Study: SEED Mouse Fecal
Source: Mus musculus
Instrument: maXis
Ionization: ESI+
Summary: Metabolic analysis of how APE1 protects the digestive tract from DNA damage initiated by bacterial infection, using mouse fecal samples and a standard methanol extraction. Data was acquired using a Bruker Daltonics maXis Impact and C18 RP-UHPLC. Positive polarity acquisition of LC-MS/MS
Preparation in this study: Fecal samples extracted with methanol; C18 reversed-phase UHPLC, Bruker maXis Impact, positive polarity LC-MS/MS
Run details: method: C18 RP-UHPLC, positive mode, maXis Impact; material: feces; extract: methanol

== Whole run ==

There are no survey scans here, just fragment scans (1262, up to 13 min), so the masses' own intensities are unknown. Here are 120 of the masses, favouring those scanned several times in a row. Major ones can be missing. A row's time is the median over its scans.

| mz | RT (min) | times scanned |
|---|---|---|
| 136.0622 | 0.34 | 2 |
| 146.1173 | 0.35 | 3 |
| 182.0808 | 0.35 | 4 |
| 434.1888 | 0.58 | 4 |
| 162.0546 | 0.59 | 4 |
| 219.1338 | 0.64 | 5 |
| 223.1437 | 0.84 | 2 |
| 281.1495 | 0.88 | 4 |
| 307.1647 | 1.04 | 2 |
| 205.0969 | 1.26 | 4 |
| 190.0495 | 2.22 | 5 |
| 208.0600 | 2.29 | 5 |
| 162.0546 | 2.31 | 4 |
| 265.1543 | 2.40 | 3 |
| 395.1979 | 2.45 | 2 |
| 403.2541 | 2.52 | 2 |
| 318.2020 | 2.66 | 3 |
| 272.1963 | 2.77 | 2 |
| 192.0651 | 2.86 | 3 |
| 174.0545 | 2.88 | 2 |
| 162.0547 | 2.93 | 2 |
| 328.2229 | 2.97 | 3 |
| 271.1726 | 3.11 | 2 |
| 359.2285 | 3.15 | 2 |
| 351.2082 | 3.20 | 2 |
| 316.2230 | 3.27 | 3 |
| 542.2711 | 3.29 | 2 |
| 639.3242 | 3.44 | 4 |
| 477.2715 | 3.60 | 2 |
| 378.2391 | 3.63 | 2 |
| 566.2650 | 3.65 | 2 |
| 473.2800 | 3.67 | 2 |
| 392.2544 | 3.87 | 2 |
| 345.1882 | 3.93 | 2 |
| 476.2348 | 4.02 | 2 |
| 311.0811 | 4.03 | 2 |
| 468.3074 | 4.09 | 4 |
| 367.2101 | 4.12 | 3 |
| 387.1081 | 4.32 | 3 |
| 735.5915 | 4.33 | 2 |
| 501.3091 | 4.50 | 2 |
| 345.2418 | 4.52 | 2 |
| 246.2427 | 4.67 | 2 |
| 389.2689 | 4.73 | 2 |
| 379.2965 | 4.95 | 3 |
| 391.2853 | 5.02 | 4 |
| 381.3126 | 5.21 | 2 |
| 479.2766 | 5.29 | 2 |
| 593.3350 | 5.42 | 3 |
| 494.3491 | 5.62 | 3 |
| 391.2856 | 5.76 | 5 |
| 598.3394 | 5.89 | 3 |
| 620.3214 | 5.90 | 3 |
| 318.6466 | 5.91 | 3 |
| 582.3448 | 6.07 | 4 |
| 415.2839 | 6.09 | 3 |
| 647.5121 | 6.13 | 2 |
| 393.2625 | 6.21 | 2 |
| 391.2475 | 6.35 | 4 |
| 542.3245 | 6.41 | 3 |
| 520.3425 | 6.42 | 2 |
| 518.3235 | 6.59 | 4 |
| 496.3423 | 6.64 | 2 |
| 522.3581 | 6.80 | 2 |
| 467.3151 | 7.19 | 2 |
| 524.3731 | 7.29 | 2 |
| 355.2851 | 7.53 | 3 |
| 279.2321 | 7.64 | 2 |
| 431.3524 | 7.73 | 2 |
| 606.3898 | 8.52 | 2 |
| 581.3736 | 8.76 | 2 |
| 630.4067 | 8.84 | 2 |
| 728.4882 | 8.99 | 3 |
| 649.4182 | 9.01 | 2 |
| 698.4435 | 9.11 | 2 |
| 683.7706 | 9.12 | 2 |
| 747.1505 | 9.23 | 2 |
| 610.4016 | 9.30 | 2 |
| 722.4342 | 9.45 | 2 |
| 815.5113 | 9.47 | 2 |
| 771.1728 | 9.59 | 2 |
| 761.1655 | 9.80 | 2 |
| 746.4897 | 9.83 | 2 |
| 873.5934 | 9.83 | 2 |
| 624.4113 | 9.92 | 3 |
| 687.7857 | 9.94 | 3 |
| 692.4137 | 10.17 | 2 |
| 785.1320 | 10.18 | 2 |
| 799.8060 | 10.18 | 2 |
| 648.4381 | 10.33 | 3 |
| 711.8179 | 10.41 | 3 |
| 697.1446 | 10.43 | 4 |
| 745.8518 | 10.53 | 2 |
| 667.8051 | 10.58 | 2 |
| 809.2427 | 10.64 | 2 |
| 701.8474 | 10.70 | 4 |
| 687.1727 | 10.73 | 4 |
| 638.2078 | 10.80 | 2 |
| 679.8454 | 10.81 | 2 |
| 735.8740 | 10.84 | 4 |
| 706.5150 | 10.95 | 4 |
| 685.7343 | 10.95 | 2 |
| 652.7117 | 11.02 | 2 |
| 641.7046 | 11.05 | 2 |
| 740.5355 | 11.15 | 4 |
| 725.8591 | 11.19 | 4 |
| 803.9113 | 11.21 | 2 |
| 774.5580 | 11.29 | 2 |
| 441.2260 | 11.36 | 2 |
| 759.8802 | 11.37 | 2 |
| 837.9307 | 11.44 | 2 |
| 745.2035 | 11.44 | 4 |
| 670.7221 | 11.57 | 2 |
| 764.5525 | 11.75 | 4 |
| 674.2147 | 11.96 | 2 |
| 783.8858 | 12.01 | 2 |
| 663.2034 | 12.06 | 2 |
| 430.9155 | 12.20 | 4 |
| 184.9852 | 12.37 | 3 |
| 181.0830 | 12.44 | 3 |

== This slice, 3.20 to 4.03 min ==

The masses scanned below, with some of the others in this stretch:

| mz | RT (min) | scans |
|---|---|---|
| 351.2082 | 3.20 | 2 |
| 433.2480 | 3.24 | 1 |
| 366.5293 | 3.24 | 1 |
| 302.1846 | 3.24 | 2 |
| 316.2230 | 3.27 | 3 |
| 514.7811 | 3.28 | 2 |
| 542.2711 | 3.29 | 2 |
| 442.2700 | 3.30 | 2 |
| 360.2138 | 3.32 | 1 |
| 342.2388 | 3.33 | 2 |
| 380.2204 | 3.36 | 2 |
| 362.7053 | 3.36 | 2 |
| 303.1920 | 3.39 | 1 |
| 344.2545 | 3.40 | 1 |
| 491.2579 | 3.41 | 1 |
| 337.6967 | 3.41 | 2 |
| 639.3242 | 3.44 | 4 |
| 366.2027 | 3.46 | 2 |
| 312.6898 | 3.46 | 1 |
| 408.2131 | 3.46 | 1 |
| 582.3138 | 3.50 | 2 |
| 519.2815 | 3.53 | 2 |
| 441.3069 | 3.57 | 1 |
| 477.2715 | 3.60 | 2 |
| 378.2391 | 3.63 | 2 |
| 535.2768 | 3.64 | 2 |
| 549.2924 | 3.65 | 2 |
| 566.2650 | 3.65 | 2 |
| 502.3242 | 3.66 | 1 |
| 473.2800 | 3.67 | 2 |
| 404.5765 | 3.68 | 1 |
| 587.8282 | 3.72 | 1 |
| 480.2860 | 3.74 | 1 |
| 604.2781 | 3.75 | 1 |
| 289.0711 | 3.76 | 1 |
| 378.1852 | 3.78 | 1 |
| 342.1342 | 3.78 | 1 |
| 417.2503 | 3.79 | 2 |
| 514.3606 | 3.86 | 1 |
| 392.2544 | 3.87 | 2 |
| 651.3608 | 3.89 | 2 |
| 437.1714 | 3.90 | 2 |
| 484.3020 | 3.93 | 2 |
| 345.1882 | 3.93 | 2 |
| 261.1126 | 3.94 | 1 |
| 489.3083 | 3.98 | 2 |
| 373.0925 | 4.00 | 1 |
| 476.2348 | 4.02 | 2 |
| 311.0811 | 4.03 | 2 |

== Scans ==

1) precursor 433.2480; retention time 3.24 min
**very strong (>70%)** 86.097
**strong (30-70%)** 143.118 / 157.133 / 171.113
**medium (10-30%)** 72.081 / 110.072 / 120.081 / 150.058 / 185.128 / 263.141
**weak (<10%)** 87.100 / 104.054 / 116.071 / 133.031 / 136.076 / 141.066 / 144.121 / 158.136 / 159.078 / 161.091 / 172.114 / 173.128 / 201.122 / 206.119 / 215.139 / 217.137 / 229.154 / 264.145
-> Ion C19H37N4O5S+, likely [M+H]+ of C19H36N4O5S; structure open. Estimated probability 0.98. Class: Polypeptides.
Peaks:
  72.081 C4H10N+
  86.097 C5H12N+
  104.054 C4H10NS+
  110.072 C5H8N3+
  116.071 C5H10NO2+
  120.081 C8H10N+
  133.031 C5H9O2S+
  136.076 C8H10NO+
  141.066 C6H9N2O2+
  143.118 C7H15N2O+
  150.058 C5H12NO2S+
  157.133 C8H17N2O+
  171.113 C8H15N2O2+
  173.128 C8H17N2O2+
  185.128 C9H17N2O2+
  201.122 C9H17N2O3+
  215.139 C10H19N2O3+
  229.154 C11H21N2O3+
  263.141 C11H23N2O3S+

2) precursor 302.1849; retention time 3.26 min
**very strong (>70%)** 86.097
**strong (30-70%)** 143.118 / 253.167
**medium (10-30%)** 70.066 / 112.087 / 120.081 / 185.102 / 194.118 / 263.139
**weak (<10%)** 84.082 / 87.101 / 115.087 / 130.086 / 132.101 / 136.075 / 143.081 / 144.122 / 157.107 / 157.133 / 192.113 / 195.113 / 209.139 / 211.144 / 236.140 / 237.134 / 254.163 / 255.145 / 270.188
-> Low-mass fragments fit 120.081 C8H10N+, 115.087 C5H11N2O+, 86.097 C5H12N+, 70.066 C4H8N+. Commonly read as 120.081 (phenylalanine immonium), 86.097 (leucine or isoleucine immonium), 70.066 (proline immonium), though other structures fit.

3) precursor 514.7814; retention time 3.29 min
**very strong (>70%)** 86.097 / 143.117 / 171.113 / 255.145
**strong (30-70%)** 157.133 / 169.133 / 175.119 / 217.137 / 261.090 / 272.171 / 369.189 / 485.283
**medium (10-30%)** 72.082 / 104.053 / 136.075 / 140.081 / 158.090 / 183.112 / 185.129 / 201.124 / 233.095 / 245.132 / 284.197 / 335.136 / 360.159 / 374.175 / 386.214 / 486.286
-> Low-mass fragments fit 86.097 C5H12N+, 72.082 C4H10N+. Commonly read as 86.097 (leucine or isoleucine immonium), though other structures fit.

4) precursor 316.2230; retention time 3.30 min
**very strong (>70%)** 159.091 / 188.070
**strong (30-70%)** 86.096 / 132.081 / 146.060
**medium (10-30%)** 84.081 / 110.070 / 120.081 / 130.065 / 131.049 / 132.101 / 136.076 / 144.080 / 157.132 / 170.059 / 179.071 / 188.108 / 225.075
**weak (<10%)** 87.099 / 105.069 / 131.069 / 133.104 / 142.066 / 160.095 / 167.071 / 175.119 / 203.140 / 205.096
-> Tentative composition C15H30N3O4+. Estimated probability 0.71.
Peaks:
  84.081 C5H10N+
  86.096 C5H12N+
  105.069 C8H9+
  110.070 C5H8N3+
  120.081 C8H10N+
  130.065 C9H8N+
  131.049 C9H7O+
  132.081 C9H10N+
  132.101 C6H14NO2+
  136.076 C8H10NO+
  142.066 C10H8N+
  144.080 C10H10N+
  146.060 C9H8NO+
  159.091 C10H11N2+
  167.071 C9H11O3+
  170.059 C11H8NO+
  188.108 C12H14NO+
  203.140 C9H19N2O3+

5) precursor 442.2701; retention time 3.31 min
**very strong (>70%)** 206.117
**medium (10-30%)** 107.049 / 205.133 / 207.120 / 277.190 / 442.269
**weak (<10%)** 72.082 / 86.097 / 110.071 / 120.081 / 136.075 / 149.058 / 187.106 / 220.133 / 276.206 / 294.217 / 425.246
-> Ion C25H36N3O4+, likely [M+H]+ of C25H35N3O4; structure open. Estimated probability 0.84. Class: Phenols.
Peaks:
  72.082 C4H10N+
  86.097 C5H12N+
  107.049 C7H7O+
  110.071 C5H8N3+
  120.081 C8H10N+
  187.106 C8H15N2O3+
  205.133 C12H17N2O+
  206.117 C12H16NO2+
  220.133 C13H18NO2+
  276.206 C16H26N3O+
  277.190 C16H25N2O2+
  294.217 C16H28N3O2+
  425.246 C25H33N2O4+ (loss of NH3)
  442.269 C25H36N3O4+ (precursor)
Structure candidates for C25H35N3O4 [M+H]+, most likely first:
  NCCCCN(CCCNC(=O)CCc1ccc(O)cc1)C(=O)CCc1ccc(O)cc1 (in silico) 11%
  O=C(CCc1ccc(O)cc1)NCCCCNCCCNC(=O)CCc1ccc(O)cc1 (in silico) 5%
  other 84%

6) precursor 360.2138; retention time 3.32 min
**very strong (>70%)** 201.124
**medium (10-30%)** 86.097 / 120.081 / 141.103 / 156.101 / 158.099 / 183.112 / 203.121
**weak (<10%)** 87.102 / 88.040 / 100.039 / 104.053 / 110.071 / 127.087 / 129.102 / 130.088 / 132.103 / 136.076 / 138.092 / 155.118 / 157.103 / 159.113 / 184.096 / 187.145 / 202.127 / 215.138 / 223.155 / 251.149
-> Ion C16H30N3O6+, likely [M+H]+ of C16H29N3O6; structure open. Estimated probability 0.97. Class: Polypeptides.
Peaks:
  86.097 C5H12N+
  110.071 C5H8N3+
  120.081 C8H10N+
  127.087 C6H11N2O+
  129.102 C6H13N2O+
  130.088 C6H12NO2+
  136.076 C8H10NO+
  138.092 C8H12NO+
  141.103 C7H13N2O+
  156.101 C8H14NO2+
  183.112 C9H15N2O2+
  184.096 C9H14NO3+
  201.124 C9H17N2O3+

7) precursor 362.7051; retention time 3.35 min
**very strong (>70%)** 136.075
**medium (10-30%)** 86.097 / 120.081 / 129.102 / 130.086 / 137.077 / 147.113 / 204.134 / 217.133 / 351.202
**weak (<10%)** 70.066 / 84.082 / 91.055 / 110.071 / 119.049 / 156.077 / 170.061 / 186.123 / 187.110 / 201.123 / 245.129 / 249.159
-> Low-mass fragments fit 120.081 C8H10N+, 91.055 C7H7+, 86.097 C5H12N+, 84.082 C5H10N+, 70.066 C4H8N+. Commonly read as 120.081 (phenylalanine immonium), though other structures fit.

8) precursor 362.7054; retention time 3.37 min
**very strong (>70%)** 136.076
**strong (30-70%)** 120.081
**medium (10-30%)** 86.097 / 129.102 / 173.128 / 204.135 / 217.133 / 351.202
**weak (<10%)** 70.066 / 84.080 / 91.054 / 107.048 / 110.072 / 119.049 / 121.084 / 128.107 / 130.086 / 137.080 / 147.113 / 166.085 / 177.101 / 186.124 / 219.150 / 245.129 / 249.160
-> Low-mass fragments fit 86.097 C5H12N+, 84.080 C5H10N+, 70.066 C4H8N+. Commonly read as 86.097 (leucine or isoleucine immonium), though other structures fit.

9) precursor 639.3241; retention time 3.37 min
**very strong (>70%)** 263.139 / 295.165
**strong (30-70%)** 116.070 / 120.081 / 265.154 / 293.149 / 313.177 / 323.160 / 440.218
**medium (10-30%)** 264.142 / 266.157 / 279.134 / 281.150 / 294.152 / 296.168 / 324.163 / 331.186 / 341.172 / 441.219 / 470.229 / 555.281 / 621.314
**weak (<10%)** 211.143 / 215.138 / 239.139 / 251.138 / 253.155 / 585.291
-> Tentative composition C30H47N4O11+. Estimated probability 0.64.
Peaks:
  116.070 C5H10NO2+
  120.081 C8H10N+
  211.143 C11H19N2O2+
  215.138 C10H19N2O3+
  239.139 C12H19N2O3+
  251.138 C13H19N2O3+
  253.155 C13H21N2O3+
  263.139 C14H19N2O3+
  265.154 C14H21N2O3+
  279.134 C14H19N2O4+
  281.150 C14H21N2O4+
  293.149 C15H21N2O4+
  295.165 C15H23N2O4+
  323.160 C16H23N2O5+
  331.186 C15H27N2O6+
  585.291 C30H41N4O8+ (loss of 3 H2O)
  621.314 C30H45N4O10+ (loss of H2O)
Structure candidates for C30H46N4O11 [M+H]+, most likely first:
  CC(C)CC(NC(=O)C(NCC(=O)C(O)C(O)C(O)CO)C(C)O)C(=O)NC(Cc1ccccc1)C(=O)N1CCCC1C(=O)O (in silico) 14%
  other 86%

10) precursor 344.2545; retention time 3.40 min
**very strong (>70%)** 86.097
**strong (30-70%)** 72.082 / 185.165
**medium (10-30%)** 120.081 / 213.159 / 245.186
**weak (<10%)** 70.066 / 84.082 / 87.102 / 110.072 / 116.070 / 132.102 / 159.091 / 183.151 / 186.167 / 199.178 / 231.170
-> Level 3: related to the [M+H]+ ion of H-Leu-Ile-OH, CCC(C)C(NC(=O)C(N)CC(C)C)C(=O)O, with +C5H9NO (+99.0684 Da). Formula C17H33N3O4, [M+H]+. The formula is firmer than the structure.
Peaks:
  70.066 C4H8N+
  72.082 C4H10N+
  84.082 C5H10N+
  86.097 C5H12N+
  116.070 C5H10NO2+
  120.081 C8H10N+
  132.102 C6H14NO2+
  183.151 C10H19N2O+
  185.165 C10H21N2O+
  231.170 C11H23N2O3+
  245.186 C12H25N2O3+ (loss of C5H9NO)

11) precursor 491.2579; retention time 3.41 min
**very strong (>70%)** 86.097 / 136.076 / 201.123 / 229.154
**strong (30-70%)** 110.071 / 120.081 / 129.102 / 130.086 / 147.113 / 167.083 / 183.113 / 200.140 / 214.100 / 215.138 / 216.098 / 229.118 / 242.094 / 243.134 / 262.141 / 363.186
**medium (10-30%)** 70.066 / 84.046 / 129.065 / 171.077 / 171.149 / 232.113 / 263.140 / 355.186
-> Ion C21H39N4O7S+, likely [M+H]+ of C21H38N4O7S; structure open. Estimated probability 0.88. Class: Carboxylic acids and derivatives. This scan alone may not settle the call.
Peaks:
  70.066 C4H8N+
  84.046 C4H6NO+
  86.097 C5H12N+
  110.071 C5H8N3+
  120.081 C8H10N+
  129.065 C5H9N2O2+
  129.102 C6H13N2O+
  130.086 C6H12NO2+
  136.076 C8H10NO+
  147.113 C6H15N2O2+
  171.077 C7H11N2O3+
  171.149 C9H19N2O+
  183.113 C9H15N2O2+
  200.140 C9H18N3O2+
  201.123 C9H17N2O3+
  214.100 C9H16N3OS+
  215.138 C10H19N2O3+
  216.098 C8H14N3O4+
  229.118 C10H17N2O4+
  229.154 C11H21N2O3+
  243.134 C11H19N2O4+

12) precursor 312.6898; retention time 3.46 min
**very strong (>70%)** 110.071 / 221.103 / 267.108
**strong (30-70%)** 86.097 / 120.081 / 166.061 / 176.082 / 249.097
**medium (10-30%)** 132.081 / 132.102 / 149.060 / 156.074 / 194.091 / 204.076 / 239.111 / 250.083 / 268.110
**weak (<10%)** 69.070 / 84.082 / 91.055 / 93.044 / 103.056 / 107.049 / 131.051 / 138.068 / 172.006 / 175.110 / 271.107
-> Low-mass fragments fit 91.055 C7H7+, 86.097 C5H12N+, 84.082 C5H10N+, 69.070 C5H9+. Commonly read as 86.097 (leucine or isoleucine immonium), though other structures fit.

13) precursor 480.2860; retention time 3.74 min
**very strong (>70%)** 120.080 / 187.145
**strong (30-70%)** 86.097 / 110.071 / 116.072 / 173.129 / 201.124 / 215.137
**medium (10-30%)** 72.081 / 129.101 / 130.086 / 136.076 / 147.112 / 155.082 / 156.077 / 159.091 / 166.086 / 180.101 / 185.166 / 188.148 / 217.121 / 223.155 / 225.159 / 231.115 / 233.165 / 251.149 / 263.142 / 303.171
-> Low-mass fragments fit 147.112 C6H15N2O2+, 116.072 C5H10NO2+, 86.097 C5H12N+, 72.081 C4H10N+. Commonly read as 86.097 (leucine or isoleucine immonium), though other structures fit. Ranked ion formulas (unconfirmed): C28H38N3O4+ 0.08.

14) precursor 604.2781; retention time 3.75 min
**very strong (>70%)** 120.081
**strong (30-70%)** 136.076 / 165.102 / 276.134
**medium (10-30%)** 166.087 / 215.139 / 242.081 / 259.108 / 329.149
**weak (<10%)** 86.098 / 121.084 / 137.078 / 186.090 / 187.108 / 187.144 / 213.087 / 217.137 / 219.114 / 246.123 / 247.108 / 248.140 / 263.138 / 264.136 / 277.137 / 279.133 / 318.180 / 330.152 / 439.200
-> Ion C32H38N5O7+, likely [M+H]+ of C32H37N5O7; structure open. Estimated probability 0.97. Class: Polypeptides.
Peaks:
  86.098 C5H12N+
  120.081 C8H10N+
  136.076 C8H10NO+
  165.102 C9H13N2O+
  166.087 C9H12NO2+
  186.090 C12H12NO+
  213.087 C9H13N2O4+
  215.139 C10H19N2O3+
  219.114 C12H15N2O2+
  242.081 C14H12NO3+
  247.108 C13H15N2O3+
  248.140 C13H18N3O2+
  259.108 C14H15N2O3+
  263.138 C14H19N2O3+
  276.134 C14H18N3O3+
Structure candidates for C32H37N5O7 [M+H]+, most likely first:
  NC(=O)CCC(NC(=O)C(N)Cc1ccccc1)C(=O)NC(Cc1ccc(O)cc1)C(=O)NC(Cc1ccccc1)C(=O)O (in silico) 20%
  other 80%

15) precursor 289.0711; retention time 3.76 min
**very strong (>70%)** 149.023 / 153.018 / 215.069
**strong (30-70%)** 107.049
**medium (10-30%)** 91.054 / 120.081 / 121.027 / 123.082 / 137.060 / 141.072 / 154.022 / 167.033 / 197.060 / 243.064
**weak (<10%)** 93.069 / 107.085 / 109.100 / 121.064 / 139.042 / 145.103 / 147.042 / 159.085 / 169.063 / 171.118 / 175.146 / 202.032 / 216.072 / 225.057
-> Tentative: Dihydrokaempferol (C15H12O6, [M+H]+), O=C1c2c(O)cc(O)cc2OC(c2ccc(O)cc2)C1O, or a close isomer. (Phenylpropanoids and polyketides / Flavonoids).
Peaks:
  107.049 C7H7O+
  121.027 C7H5O2+
  149.023 C8H5O3+
  153.018 C7H5O4+
  167.033 C8H7O4+
  197.060 C13H9O2+ (loss of C2H4O4)
  215.069 C13H11O3+ (loss of C2H2O3)
  225.057 C14H9O3+ (loss of CH2O2 + H2O)
  243.064 C14H11O4+ (loss of CH2O2)

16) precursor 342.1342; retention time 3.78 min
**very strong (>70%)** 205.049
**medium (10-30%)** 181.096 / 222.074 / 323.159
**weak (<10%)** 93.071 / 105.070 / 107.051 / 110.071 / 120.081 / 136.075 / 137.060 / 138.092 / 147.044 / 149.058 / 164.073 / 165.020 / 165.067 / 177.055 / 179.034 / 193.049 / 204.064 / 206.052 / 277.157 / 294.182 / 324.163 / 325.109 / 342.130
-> Tentative composition C19H20NO5+. Estimated probability 0.55.
Peaks:
  105.070 C8H9+
  120.081 C8H10N+
  136.075 C8H10NO+
  137.060 C8H9O2+
  138.092 C8H12NO+
  147.044 C9H7O2+
  177.055 C10H9O3+
  193.049 C10H9O4+
  204.064 C11H10NO3+
  205.049 C11H9O4+
  222.074 C11H12NO4+
  325.109 C19H17O5+ (loss of NH3)
  342.130 C19H20NO5+ (precursor)

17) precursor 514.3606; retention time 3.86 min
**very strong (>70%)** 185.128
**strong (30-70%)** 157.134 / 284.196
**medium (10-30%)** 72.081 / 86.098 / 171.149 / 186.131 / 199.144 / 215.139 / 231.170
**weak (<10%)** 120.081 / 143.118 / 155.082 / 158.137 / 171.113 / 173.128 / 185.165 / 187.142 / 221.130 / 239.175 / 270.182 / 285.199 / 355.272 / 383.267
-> Ion C25H48N5O6+, likely [M+H]+ of C25H47N5O6; structure open. Estimated probability 0.94.
Peaks:
  72.081 C4H10N+
  86.098 C5H12N+
  120.081 C8H10N+
  143.118 C7H15N2O+
  157.134 C8H17N2O+
  171.113 C8H15N2O2+
  171.149 C9H19N2O+
  173.128 C8H17N2O2+
  185.128 C9H17N2O2+
  199.144 C10H19N2O2+
  215.139 C10H19N2O3+
  231.170 C11H23N2O3+
  239.175 C13H23N2O2+
  270.182 C13H24N3O3+
  284.196 C14H26N3O3+

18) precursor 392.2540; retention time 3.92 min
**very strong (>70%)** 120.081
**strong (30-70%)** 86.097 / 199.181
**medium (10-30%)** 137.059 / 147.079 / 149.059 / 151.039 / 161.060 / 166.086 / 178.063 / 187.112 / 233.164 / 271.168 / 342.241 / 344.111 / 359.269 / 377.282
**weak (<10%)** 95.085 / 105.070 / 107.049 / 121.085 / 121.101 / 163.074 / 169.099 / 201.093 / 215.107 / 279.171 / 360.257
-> Ion C21H34N3O4+, likely [M+H]+ of C21H33N3O4; structure open. Estimated probability 0.96. Class: Polypeptides.
Peaks:
  86.097 C5H12N+
  95.085 C7H11+
  105.070 C8H9+
  107.049 C7H7O+
  120.081 C8H10N+
  121.101 C9H13+
  137.059 C8H9O2+
  149.059 C9H9O2+
  151.039 C8H7O3+
  161.060 C10H9O2+
  166.086 C9H12NO2+
  169.099 C8H13N2O2+
  187.112 C13H15O+
  199.181 C11H23N2O+
  201.093 C13H13O2+
  215.107 C14H15O2+
  233.164 C14H21N2O+
  279.171 C15H23N2O3+
  342.241 C17H32N3O4+ (loss of C4H2)

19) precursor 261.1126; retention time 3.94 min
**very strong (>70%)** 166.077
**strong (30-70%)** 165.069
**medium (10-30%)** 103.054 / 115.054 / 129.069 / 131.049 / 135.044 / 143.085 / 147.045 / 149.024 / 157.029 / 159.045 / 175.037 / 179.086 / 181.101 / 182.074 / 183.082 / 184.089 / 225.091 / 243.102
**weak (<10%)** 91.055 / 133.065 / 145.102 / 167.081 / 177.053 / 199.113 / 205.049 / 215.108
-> Ion formula C15H17O4+; adduct and structure open. Estimated probability 0.98.
Peaks:
  91.055 C7H7+
  103.054 C8H7+
  115.054 C9H7+
  129.069 C10H9+
  131.049 C9H7O+
  133.065 C9H9O+
  135.044 C8H7O2+
  143.085 C11H11+
  145.102 C11H13+
  147.045 C9H7O2+
  149.024 C8H5O3+
  159.045 C10H7O2+
  165.069 C13H9+
  175.037 C10H7O3+ (loss of C5H10O)
  177.053 C10H9O3+ (loss of C5H8O)
  179.086 C14H11+
  181.101 C14H13+ (loss of CH4O4)
  183.082 C13H11O+ (loss of C2H6O3)
  199.113 C14H15O+ (loss of CH2O3)
  205.049 C11H9O4+ (loss of C4H8)
  215.108 C14H15O2+ (loss of CH2O2)
  225.091 C15H13O2+ (loss of 2 H2O)
  243.102 C15H15O3+ (loss of H2O)

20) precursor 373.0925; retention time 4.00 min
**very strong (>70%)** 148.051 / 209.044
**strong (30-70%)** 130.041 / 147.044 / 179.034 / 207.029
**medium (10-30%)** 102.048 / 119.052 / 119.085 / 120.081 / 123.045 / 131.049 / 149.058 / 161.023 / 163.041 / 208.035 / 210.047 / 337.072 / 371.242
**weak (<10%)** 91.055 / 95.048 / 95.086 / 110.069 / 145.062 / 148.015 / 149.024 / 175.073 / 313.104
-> Ion C19H17O8+; neutral C19H16O8, RDBE 12; structure open.
Peaks:
  91.055 C7H7+
  95.048 C6H7O+
  95.086 C7H11+
  119.085 C9H11+
  123.045 C7H7O2+
  131.049 C9H7O+
  147.044 C9H7O2+
  149.024 C8H5O3+
  161.023 C9H5O3+
  179.034 C9H7O4+
  207.029 C10H7O5+
  209.044 C10H9O5+
  337.072 C19H13O6+ (loss of 2 H2O)

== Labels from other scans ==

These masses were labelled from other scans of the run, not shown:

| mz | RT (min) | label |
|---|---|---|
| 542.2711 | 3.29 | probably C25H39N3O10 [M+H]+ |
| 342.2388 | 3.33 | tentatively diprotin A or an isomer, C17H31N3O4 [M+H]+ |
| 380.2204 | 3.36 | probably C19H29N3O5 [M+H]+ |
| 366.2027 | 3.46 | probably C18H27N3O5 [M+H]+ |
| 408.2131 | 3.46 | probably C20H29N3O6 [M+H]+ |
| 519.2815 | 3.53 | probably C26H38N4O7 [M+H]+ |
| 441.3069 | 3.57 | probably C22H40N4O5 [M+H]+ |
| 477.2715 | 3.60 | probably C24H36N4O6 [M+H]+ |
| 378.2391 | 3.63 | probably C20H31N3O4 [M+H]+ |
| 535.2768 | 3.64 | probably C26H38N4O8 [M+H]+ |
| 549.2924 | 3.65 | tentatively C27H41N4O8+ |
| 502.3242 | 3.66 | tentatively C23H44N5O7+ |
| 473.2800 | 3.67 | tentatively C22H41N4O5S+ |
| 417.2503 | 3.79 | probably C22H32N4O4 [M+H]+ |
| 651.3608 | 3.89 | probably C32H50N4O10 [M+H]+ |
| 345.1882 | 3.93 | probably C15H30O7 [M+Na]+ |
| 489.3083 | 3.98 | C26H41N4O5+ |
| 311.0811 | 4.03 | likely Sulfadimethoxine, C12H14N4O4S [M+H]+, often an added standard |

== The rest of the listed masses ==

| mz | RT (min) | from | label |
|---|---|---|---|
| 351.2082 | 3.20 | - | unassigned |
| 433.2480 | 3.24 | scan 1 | probably C19H36N4O5S [M+H]+ |
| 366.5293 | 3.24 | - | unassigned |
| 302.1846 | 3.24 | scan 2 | unassigned |
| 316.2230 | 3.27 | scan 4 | tentatively C15H30N3O4+ |
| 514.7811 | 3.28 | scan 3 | unassigned |
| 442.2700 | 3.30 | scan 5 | probably C25H35N3O4 [M+H]+ |
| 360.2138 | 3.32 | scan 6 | probably C16H29N3O6 [M+H]+ |
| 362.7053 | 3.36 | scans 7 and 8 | unassigned |
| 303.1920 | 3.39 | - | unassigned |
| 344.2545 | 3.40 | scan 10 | probably C17H33N3O4 [M+H]+ |
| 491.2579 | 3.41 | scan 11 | probably C21H38N4O7S [M+H]+ |
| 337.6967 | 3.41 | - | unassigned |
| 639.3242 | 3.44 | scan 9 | tentatively C30H47N4O11+ |
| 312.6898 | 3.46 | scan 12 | unassigned |
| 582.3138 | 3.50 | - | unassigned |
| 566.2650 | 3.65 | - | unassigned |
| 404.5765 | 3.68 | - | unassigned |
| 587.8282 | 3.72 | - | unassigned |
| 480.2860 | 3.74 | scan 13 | unassigned |
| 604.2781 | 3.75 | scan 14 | probably C32H37N5O7 [M+H]+ |
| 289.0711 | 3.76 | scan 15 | tentatively Dihydrokaempferol or an isomer, C15H12O6 [M+H]+ |
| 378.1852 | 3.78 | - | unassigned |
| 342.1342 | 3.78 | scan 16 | tentatively C19H20NO5+ |
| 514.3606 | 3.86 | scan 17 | probably C25H47N5O6 [M+H]+ |
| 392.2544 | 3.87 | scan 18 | probably C21H33N3O4 [M+H]+ |
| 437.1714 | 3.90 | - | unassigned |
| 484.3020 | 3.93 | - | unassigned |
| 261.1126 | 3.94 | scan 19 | C15H17O4+ |
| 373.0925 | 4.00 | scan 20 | C19H17O8+ |
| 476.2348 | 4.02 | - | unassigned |